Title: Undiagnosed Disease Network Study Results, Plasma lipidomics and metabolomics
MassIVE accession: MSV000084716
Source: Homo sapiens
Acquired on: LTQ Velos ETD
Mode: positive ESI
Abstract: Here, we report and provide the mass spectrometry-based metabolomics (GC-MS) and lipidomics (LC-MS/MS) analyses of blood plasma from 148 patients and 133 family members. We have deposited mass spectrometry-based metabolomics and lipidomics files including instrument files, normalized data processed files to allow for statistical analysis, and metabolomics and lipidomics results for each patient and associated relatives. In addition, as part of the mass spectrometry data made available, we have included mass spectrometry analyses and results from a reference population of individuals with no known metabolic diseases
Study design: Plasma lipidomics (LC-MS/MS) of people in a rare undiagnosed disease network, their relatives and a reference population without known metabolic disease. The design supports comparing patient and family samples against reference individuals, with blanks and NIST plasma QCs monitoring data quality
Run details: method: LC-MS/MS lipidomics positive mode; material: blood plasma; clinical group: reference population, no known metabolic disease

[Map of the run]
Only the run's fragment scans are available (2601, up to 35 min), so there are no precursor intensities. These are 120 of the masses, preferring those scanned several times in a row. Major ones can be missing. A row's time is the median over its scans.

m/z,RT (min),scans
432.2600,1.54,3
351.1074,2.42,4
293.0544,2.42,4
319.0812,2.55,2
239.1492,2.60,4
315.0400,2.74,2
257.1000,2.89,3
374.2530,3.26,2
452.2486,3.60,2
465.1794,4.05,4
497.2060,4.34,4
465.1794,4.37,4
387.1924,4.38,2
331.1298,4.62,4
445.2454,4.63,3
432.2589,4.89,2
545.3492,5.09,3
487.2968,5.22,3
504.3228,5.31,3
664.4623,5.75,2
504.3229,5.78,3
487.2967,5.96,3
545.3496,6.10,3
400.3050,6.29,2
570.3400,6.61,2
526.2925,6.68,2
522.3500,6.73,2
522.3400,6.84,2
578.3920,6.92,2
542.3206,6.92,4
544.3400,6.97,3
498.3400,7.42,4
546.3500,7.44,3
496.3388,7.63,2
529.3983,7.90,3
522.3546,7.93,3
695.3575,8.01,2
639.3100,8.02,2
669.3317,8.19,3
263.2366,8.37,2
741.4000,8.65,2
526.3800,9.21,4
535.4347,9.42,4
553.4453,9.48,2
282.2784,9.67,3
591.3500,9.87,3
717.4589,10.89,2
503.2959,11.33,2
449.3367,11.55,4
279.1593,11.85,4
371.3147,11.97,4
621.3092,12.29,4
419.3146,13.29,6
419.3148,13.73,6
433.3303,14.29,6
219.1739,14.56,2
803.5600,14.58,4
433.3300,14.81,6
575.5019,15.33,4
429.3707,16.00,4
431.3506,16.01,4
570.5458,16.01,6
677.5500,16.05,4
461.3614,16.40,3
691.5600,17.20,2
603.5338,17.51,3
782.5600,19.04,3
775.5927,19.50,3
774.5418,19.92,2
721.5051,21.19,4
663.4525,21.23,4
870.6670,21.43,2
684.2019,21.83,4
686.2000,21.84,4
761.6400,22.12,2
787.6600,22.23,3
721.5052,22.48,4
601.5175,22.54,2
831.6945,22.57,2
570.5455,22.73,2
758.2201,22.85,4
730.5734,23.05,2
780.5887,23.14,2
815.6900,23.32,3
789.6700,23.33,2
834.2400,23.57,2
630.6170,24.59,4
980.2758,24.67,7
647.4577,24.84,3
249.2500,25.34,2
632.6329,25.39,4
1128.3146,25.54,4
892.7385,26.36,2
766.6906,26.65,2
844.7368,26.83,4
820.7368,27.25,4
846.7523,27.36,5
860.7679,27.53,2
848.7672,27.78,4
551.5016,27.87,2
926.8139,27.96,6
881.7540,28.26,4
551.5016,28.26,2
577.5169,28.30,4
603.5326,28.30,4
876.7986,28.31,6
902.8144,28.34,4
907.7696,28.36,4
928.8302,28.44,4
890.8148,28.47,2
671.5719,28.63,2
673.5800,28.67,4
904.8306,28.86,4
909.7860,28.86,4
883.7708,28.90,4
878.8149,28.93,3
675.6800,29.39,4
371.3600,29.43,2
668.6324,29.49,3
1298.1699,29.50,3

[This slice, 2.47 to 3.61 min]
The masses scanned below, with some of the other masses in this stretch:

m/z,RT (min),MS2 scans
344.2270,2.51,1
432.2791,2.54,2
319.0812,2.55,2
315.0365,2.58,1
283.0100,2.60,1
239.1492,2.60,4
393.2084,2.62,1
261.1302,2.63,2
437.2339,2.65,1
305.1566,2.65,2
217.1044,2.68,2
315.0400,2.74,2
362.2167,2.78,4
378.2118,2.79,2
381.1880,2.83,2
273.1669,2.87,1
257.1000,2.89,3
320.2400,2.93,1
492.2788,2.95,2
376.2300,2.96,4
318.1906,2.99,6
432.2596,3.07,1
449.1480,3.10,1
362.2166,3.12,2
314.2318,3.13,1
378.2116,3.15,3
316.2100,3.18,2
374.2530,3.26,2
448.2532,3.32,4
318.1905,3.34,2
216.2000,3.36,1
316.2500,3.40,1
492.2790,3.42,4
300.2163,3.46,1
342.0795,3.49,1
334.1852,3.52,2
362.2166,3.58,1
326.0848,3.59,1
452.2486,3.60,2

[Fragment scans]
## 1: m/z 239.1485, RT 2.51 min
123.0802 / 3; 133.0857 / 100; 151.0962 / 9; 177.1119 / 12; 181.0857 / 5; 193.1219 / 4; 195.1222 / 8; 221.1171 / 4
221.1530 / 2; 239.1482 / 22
Likely pentaethylene glycol, OCCOCCOCCOCCOCCO (C10H22O6, [M+H]+).
Possible structures for C10H22O6 [M+H]+ (probability): pentaethylene glycol, OCCOCCOCCOCCOCCO (89%) | other (11%)
Fragment ions: 239.1482 C10H23O6+ (precursor) | 195.1222 C8H19O5+ (loss of C2H4O) | 177.1119 C8H17O4+ (piece *CCOCCOCCOCCO) | 151.0962 C6H15O4+ (piece *OCCOCCOCCO) | 133.0857 C6H13O3+ (piece *CCOCCOCCO)

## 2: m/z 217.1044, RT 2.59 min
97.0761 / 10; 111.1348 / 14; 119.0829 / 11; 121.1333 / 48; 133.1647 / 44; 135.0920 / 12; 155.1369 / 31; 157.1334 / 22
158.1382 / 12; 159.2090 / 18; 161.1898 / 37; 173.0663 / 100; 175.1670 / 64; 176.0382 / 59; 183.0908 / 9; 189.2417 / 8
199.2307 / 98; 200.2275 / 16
Small ions: 135.0920 C8H11N2+, 97.0761 C5H9N2+.

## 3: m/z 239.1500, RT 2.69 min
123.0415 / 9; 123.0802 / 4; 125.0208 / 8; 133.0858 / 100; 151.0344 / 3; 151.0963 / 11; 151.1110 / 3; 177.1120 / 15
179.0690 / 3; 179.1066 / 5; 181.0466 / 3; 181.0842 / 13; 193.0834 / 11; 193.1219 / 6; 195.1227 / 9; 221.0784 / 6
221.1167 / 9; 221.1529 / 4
Small ions: 151.0963 C6H15O4+, 133.0858 C6H13O3+. Possible markers: 133.0858 (polyethylene glycol unit).

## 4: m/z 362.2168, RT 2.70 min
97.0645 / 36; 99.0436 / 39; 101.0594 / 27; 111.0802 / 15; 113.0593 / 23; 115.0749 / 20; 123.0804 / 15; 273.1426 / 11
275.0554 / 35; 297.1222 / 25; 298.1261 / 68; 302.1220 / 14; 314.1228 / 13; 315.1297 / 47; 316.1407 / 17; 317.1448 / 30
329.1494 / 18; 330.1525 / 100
Composition C17H32NO7+; not identified further. This scan alone may not settle the call.

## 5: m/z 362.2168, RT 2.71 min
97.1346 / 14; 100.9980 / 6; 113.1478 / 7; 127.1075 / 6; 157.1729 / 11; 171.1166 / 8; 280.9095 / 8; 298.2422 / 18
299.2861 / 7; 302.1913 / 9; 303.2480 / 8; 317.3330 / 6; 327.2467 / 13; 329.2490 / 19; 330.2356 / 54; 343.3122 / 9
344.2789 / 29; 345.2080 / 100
Best ion formula, uncertain: C17H32NO7+. This scan alone may not settle the call. Much of the strong signal is not assigned to this ion.

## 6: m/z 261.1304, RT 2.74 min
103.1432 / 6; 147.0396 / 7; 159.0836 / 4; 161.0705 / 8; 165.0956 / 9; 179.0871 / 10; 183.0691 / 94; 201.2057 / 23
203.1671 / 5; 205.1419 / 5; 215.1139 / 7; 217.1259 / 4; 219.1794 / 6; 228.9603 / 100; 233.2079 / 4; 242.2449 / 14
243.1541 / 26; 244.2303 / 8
This mass peaks at the same time as that of scan 1, and the two masses fit one molecule, C10H22O6, as [M+H]+ there and [M+Na]+ here. So this ion is probably C10H22NaO6+.

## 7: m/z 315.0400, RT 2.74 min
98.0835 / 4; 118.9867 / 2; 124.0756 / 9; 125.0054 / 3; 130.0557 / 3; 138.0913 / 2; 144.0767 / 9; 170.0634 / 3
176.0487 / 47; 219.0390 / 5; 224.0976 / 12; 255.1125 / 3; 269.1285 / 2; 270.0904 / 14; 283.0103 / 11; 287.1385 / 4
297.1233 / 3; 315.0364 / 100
Small ions: 124.0756 C7H10NO+.

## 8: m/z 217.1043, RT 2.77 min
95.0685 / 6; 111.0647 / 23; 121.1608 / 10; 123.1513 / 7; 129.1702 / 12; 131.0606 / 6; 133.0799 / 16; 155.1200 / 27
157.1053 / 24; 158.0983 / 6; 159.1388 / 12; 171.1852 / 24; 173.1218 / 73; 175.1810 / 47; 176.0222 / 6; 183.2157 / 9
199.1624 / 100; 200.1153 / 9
No annotation.

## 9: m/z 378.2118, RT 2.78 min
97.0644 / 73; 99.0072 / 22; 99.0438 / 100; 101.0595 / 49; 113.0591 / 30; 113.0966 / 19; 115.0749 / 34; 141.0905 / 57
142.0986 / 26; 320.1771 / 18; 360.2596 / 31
Formula candidates: C17H32NO8+ 0.73; C18H36NO3S2+ 0.11. Top candidate: [M+NH4]+ of C17H28O8. If C17H32NO8+: fragments: 141.0905 C8H13O2+, 115.0749 C6H11O2+, 113.0966 C7H13O+, 113.0591 C6H9O2+, 101.0595 C5H9O2+, 99.0438 C5H7O2+, 99.0072 C4H3O3+, 97.0644 C6H9O+.

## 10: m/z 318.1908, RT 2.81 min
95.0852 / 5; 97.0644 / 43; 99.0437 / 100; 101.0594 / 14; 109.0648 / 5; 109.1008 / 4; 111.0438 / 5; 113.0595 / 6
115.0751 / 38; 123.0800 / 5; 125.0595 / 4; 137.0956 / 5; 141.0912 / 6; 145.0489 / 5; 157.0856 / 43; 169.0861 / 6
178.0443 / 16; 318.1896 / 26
Ion C15H28NO6+, likely [M+NH4]+ of C15H24O6; structure open.
Fragment ions: 318.1896 C15H28NO6+ (precursor) | 169.0861 C9H13O3+ | 157.0856 C8H13O3+ | 145.0489 C6H9O4+ | 141.0912 C8H13O2+ | 137.0956 C9H13O+ | 125.0595 C7H9O2+ | 123.0800 C8H11O+ | 115.0751 C6H11O2+ | 113.0595 C6H9O2+ | 111.0438 C6H7O2+ | 109.1008 C8H13+ | 109.0648 C7H9O+ | 101.0594 C5H9O2+ | 99.0437 C5H7O2+ | 97.0644 C6H9O+ | 95.0852 C7H11+

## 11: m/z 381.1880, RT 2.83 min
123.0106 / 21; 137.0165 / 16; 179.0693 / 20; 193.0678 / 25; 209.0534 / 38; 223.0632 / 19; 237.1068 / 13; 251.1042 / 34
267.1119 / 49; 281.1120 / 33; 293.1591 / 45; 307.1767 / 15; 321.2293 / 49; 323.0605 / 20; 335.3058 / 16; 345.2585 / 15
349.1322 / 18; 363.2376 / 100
Best ion formula, uncertain: C18H30NaO7+. This scan alone may not settle the call. Much of the strong signal is not assigned to this ion.

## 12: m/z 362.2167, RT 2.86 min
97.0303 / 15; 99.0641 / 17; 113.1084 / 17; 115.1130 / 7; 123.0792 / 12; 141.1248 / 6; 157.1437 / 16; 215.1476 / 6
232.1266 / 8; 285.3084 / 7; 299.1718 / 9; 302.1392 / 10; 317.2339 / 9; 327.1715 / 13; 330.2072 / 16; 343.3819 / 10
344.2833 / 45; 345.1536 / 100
Best ion formula, uncertain: C17H32NO7+. This scan alone may not settle the call. Much of the strong signal is not assigned to this ion.

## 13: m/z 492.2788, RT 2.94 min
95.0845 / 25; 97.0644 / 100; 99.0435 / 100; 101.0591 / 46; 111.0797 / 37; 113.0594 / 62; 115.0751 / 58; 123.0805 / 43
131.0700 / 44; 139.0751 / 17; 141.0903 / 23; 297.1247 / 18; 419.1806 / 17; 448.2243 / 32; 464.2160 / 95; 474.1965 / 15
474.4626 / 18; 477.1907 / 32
Composition C23H42NO10+; not identified further.
Fragment ions: 141.0903 C8H13O2+ | 139.0751 C8H11O2+ | 131.0700 C6H11O3+ | 123.0805 C8H11O+ | 115.0751 C6H11O2+ | 113.0594 C6H9O2+ | 111.0797 C7H11O+ | 101.0591 C5H9O2+ | 99.0435 C5H7O2+ | 97.0644 C6H9O+ | 95.0845 C7H11+

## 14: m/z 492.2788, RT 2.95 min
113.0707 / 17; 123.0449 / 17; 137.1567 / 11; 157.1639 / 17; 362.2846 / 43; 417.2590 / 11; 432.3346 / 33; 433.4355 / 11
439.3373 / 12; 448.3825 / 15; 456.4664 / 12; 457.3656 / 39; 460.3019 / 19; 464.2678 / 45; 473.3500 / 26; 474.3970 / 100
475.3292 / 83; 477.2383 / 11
Composition C23H42NO10+; not identified further. This scan alone may not settle the call. Much of the strong signal is not assigned to this ion.

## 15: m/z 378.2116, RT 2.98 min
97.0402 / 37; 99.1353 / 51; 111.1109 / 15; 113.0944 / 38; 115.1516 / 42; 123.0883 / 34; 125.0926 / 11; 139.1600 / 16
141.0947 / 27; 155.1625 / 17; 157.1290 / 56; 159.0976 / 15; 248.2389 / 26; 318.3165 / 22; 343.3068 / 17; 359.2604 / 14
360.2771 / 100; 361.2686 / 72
Best ion formula, uncertain: C17H32NO8+. This scan alone may not settle the call. Much of the strong signal is not assigned to this ion.

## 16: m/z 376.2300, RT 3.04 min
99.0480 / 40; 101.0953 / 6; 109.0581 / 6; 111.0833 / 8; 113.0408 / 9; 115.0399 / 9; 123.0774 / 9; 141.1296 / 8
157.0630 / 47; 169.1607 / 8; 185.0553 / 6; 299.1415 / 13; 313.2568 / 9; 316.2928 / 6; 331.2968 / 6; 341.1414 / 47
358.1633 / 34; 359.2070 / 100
Best ion formula, uncertain: C18H34NO7+. This scan alone may not settle the call. Much of the strong signal is not assigned to this ion.

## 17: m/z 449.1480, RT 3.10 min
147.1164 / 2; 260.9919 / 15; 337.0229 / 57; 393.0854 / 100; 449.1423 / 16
Mass differences fit C4H8 to 393.0854. Formula candidates: C20H25N4O6S+ 0.68. Top candidate: [M+H]+ of C20H24N4O6S. If C20H25N4O6S+: assigned product ions: 393.0854 C16H17N4O6S+, 337.0229 C12H9N4O6S+, 260.9919 C6H5N4O6S+.

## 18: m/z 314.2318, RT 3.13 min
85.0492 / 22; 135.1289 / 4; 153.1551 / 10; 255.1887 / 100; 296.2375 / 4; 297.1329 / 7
Best ion formula, uncertain: C17H32NO4+. This scan alone may not settle the call. Much of the strong signal is not assigned to this ion.

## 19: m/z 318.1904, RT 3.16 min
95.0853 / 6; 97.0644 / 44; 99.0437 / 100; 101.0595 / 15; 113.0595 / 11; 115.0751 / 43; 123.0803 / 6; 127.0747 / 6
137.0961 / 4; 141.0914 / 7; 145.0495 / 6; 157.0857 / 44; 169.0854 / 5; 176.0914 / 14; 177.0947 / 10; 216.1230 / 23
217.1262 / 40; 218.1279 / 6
Composition C15H28NO6+; not identified further.
Fragment ions: 216.1230 C10H18NO4+ | 176.0914 C7H14NO4+ | 169.0854 C9H13O3+ | 157.0857 C8H13O3+ | 145.0495 C6H9O4+ | 141.0914 C8H13O2+ | 137.0961 C9H13O+ | 127.0747 C7H11O2+ | 123.0803 C8H11O+ | 115.0751 C6H11O2+ | 113.0595 C6H9O2+ | 101.0595 C5H9O2+ | 99.0437 C5H7O2+ | 97.0644 C6H9O+ | 95.0853 C7H11+

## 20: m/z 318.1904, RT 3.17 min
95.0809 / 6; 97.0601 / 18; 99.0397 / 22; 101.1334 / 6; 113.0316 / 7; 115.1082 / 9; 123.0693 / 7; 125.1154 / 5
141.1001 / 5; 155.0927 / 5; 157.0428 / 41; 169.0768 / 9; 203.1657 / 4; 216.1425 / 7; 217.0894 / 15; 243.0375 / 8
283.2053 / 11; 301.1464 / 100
Composition C15H28NO6+; not identified further. This scan alone may not settle the call. Much of the strong signal is not assigned to this ion.

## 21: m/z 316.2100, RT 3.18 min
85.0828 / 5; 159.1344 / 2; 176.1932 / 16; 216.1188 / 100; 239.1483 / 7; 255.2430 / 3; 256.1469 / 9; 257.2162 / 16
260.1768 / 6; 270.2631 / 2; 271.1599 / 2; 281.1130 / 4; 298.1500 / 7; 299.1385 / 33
Best ion formula, uncertain: C16H30NO5+. This scan alone may not settle the call. Much of the strong signal is not assigned to this ion.

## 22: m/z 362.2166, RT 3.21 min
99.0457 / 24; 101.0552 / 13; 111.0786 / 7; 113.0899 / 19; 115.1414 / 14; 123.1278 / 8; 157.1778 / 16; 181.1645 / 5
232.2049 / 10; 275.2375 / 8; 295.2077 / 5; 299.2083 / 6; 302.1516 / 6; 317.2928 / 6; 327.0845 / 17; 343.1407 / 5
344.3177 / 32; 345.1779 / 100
Composition C17H32NO7+; not identified further. This scan alone may not settle the call.

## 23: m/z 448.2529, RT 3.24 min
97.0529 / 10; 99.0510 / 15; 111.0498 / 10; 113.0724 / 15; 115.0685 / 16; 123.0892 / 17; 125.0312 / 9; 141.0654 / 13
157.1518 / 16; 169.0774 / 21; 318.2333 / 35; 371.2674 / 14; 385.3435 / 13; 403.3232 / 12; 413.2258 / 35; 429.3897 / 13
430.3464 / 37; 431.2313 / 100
Best ion formula, uncertain: C21H38NO9+. This scan alone may not settle the call. Much of the strong signal is not assigned to this ion.

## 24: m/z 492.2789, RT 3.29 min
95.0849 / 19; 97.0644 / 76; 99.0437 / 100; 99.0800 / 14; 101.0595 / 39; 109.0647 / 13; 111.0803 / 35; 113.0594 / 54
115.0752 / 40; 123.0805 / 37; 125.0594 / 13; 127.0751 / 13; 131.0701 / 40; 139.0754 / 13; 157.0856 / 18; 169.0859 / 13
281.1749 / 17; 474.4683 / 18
Composition C23H42NO10+; not identified further.
Fragment ions: 281.1749 C16H25O4+ | 169.0859 C9H13O3+ | 157.0856 C8H13O3+ | 139.0754 C8H11O2+ | 131.0701 C6H11O3+ | 127.0751 C7H11O2+ | 125.0594 C7H9O2+ | 123.0805 C8H11O+ | 115.0752 C6H11O2+ | 113.0594 C6H9O2+ | 111.0803 C7H11O+ | 109.0647 C7H9O+ | 101.0595 C5H9O2+ | 99.0800 C6H11O+ | 99.0437 C5H7O2+ | 97.0644 C6H9O+ | 95.0849 C7H11+

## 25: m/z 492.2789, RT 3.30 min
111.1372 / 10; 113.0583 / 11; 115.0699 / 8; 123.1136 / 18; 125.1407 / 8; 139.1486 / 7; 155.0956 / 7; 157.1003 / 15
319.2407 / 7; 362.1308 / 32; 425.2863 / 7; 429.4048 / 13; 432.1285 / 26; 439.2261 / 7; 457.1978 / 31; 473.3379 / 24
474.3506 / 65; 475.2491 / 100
Composition C23H42NO10+; not identified further. This scan alone may not settle the call.

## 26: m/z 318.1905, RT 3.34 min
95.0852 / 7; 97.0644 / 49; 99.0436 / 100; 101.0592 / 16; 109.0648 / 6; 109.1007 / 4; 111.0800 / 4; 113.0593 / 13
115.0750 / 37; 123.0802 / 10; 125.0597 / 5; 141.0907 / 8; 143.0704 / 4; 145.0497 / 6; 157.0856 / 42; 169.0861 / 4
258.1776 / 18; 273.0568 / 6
Ion C15H28NO6+, likely [M+NH4]+ of C15H24O6; structure open.
Fragment ions: 169.0861 C9H13O3+ | 157.0856 C8H13O3+ | 145.0497 C6H9O4+ | 143.0704 C7H11O3+ | 141.0907 C8H13O2+ | 125.0597 C7H9O2+ | 123.0802 C8H11O+ | 115.0750 C6H11O2+ | 113.0593 C6H9O2+ | 111.0800 C7H11O+ | 109.1007 C8H13+ | 109.0648 C7H9O+ | 101.0592 C5H9O2+ | 99.0436 C5H7O2+ | 97.0644 C6H9O+ | 95.0852 C7H11+

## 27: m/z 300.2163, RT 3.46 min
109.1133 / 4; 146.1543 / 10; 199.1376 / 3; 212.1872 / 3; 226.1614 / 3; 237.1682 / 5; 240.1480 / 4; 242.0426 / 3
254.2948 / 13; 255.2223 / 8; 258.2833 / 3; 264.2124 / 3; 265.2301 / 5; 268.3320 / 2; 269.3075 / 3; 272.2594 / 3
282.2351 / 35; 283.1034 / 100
Best ion formula, uncertain: C16H30NO4+. This scan alone may not settle the call.

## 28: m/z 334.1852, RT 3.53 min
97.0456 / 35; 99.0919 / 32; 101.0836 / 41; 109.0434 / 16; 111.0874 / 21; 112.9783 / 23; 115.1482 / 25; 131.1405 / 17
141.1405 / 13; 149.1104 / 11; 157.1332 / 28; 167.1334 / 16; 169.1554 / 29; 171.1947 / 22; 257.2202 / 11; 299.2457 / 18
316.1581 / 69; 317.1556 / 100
Composition C15H28NO7+; not identified further. This scan alone may not settle the call. Much of the strong signal is not assigned to this ion.

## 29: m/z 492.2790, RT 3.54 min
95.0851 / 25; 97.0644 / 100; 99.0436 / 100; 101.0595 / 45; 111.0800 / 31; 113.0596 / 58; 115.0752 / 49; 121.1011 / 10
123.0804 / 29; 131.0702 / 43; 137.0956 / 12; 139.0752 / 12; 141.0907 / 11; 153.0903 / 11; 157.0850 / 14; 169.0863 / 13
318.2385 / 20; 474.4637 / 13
Composition C23H42NO10+; not identified further.
Fragment ions: 169.0863 C9H13O3+ | 157.0850 C8H13O3+ | 153.0903 C9H13O2+ | 141.0907 C8H13O2+ | 139.0752 C8H11O2+ | 137.0956 C9H13O+ | 131.0702 C6H11O3+ | 123.0804 C8H11O+ | 121.1011 C9H13+ | 115.0752 C6H11O2+ | 113.0596 C6H9O2+ | 111.0800 C7H11O+ | 101.0595 C5H9O2+ | 99.0436 C5H7O2+ | 97.0644 C6H9O+ | 95.0851 C7H11+

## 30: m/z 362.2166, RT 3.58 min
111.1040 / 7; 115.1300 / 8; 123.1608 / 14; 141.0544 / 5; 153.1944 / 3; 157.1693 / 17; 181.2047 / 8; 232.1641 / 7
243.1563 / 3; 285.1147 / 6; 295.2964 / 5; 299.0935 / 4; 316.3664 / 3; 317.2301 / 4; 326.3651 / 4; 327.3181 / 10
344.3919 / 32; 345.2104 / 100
Composition C17H32NO7+; not identified further. This scan alone may not settle the call. Much of the strong signal is not assigned to this ion.

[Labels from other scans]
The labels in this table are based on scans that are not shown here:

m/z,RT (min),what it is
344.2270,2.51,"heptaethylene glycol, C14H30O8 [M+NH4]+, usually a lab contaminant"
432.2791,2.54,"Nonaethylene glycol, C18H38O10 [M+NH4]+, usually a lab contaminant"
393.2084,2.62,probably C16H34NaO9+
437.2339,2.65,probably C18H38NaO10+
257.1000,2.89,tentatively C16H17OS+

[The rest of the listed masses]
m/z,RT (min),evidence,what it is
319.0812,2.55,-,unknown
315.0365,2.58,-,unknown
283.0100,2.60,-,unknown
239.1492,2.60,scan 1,"likely pentaethylene glycol, C10H22O6 [M+H]+, usually a lab contaminant"
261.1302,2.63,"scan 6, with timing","probably [M+Na]+ of the molecule that gives 239.1492 (likely pentaethylene glycol), usually a lab contaminant"
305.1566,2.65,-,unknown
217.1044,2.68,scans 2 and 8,unknown
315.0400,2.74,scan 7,unknown
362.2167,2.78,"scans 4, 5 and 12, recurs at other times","probably C17H32NO7+ (perhaps background, or a peak's tail)"
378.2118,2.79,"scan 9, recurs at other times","unknown (perhaps background, or a peak's tail)"
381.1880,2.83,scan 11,tentatively C18H30NaO7+ (the spectrum may be mixed)
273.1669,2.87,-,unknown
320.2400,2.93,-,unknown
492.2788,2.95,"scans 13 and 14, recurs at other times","C23H42NO10+ (perhaps background, or a peak's tail)"
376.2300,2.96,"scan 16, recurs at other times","tentatively C18H34NO7+ (the spectrum may be mixed) (perhaps background, or a peak's tail)"
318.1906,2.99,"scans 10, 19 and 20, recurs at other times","probably C15H24O6 [M+NH4]+ (perhaps background, or a peak's tail)"
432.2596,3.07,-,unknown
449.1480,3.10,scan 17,unknown
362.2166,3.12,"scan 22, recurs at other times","probably C17H32NO7+ (perhaps background, or a peak's tail)"
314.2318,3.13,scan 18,tentatively C17H32NO4+ (the spectrum may be mixed)
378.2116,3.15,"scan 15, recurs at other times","tentatively C17H32NO8+ (the spectrum may be mixed) (perhaps background, or a peak's tail)"
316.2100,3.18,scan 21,tentatively C16H30NO5+ (the spectrum may be mixed)
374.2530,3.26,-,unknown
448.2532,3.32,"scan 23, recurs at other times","tentatively C21H38NO9+ (the spectrum may be mixed) (perhaps background, or a peak's tail)"
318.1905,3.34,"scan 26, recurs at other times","probably C15H24O6 [M+NH4]+ (perhaps background, or a peak's tail)"
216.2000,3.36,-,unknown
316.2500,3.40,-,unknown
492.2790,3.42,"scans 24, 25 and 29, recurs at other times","C23H42NO10+ (perhaps background, or a peak's tail)"
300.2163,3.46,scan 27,tentatively C16H30NO4+
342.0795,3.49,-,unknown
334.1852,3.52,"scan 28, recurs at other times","probably C15H28NO7+ (the spectrum may be mixed) (perhaps background, or a peak's tail)"
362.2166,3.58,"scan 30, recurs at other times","probably C17H32NO7+ (the spectrum may be mixed) (perhaps background, or a peak's tail)"
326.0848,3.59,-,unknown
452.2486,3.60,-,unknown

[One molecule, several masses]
- At 2.60 min, 2 masses probably come from one molecule, likely pentaethylene glycol (C10H22O6), usually a lab contaminant: 239.1492 [M+H]+ and 261.1302 [M+Na]+.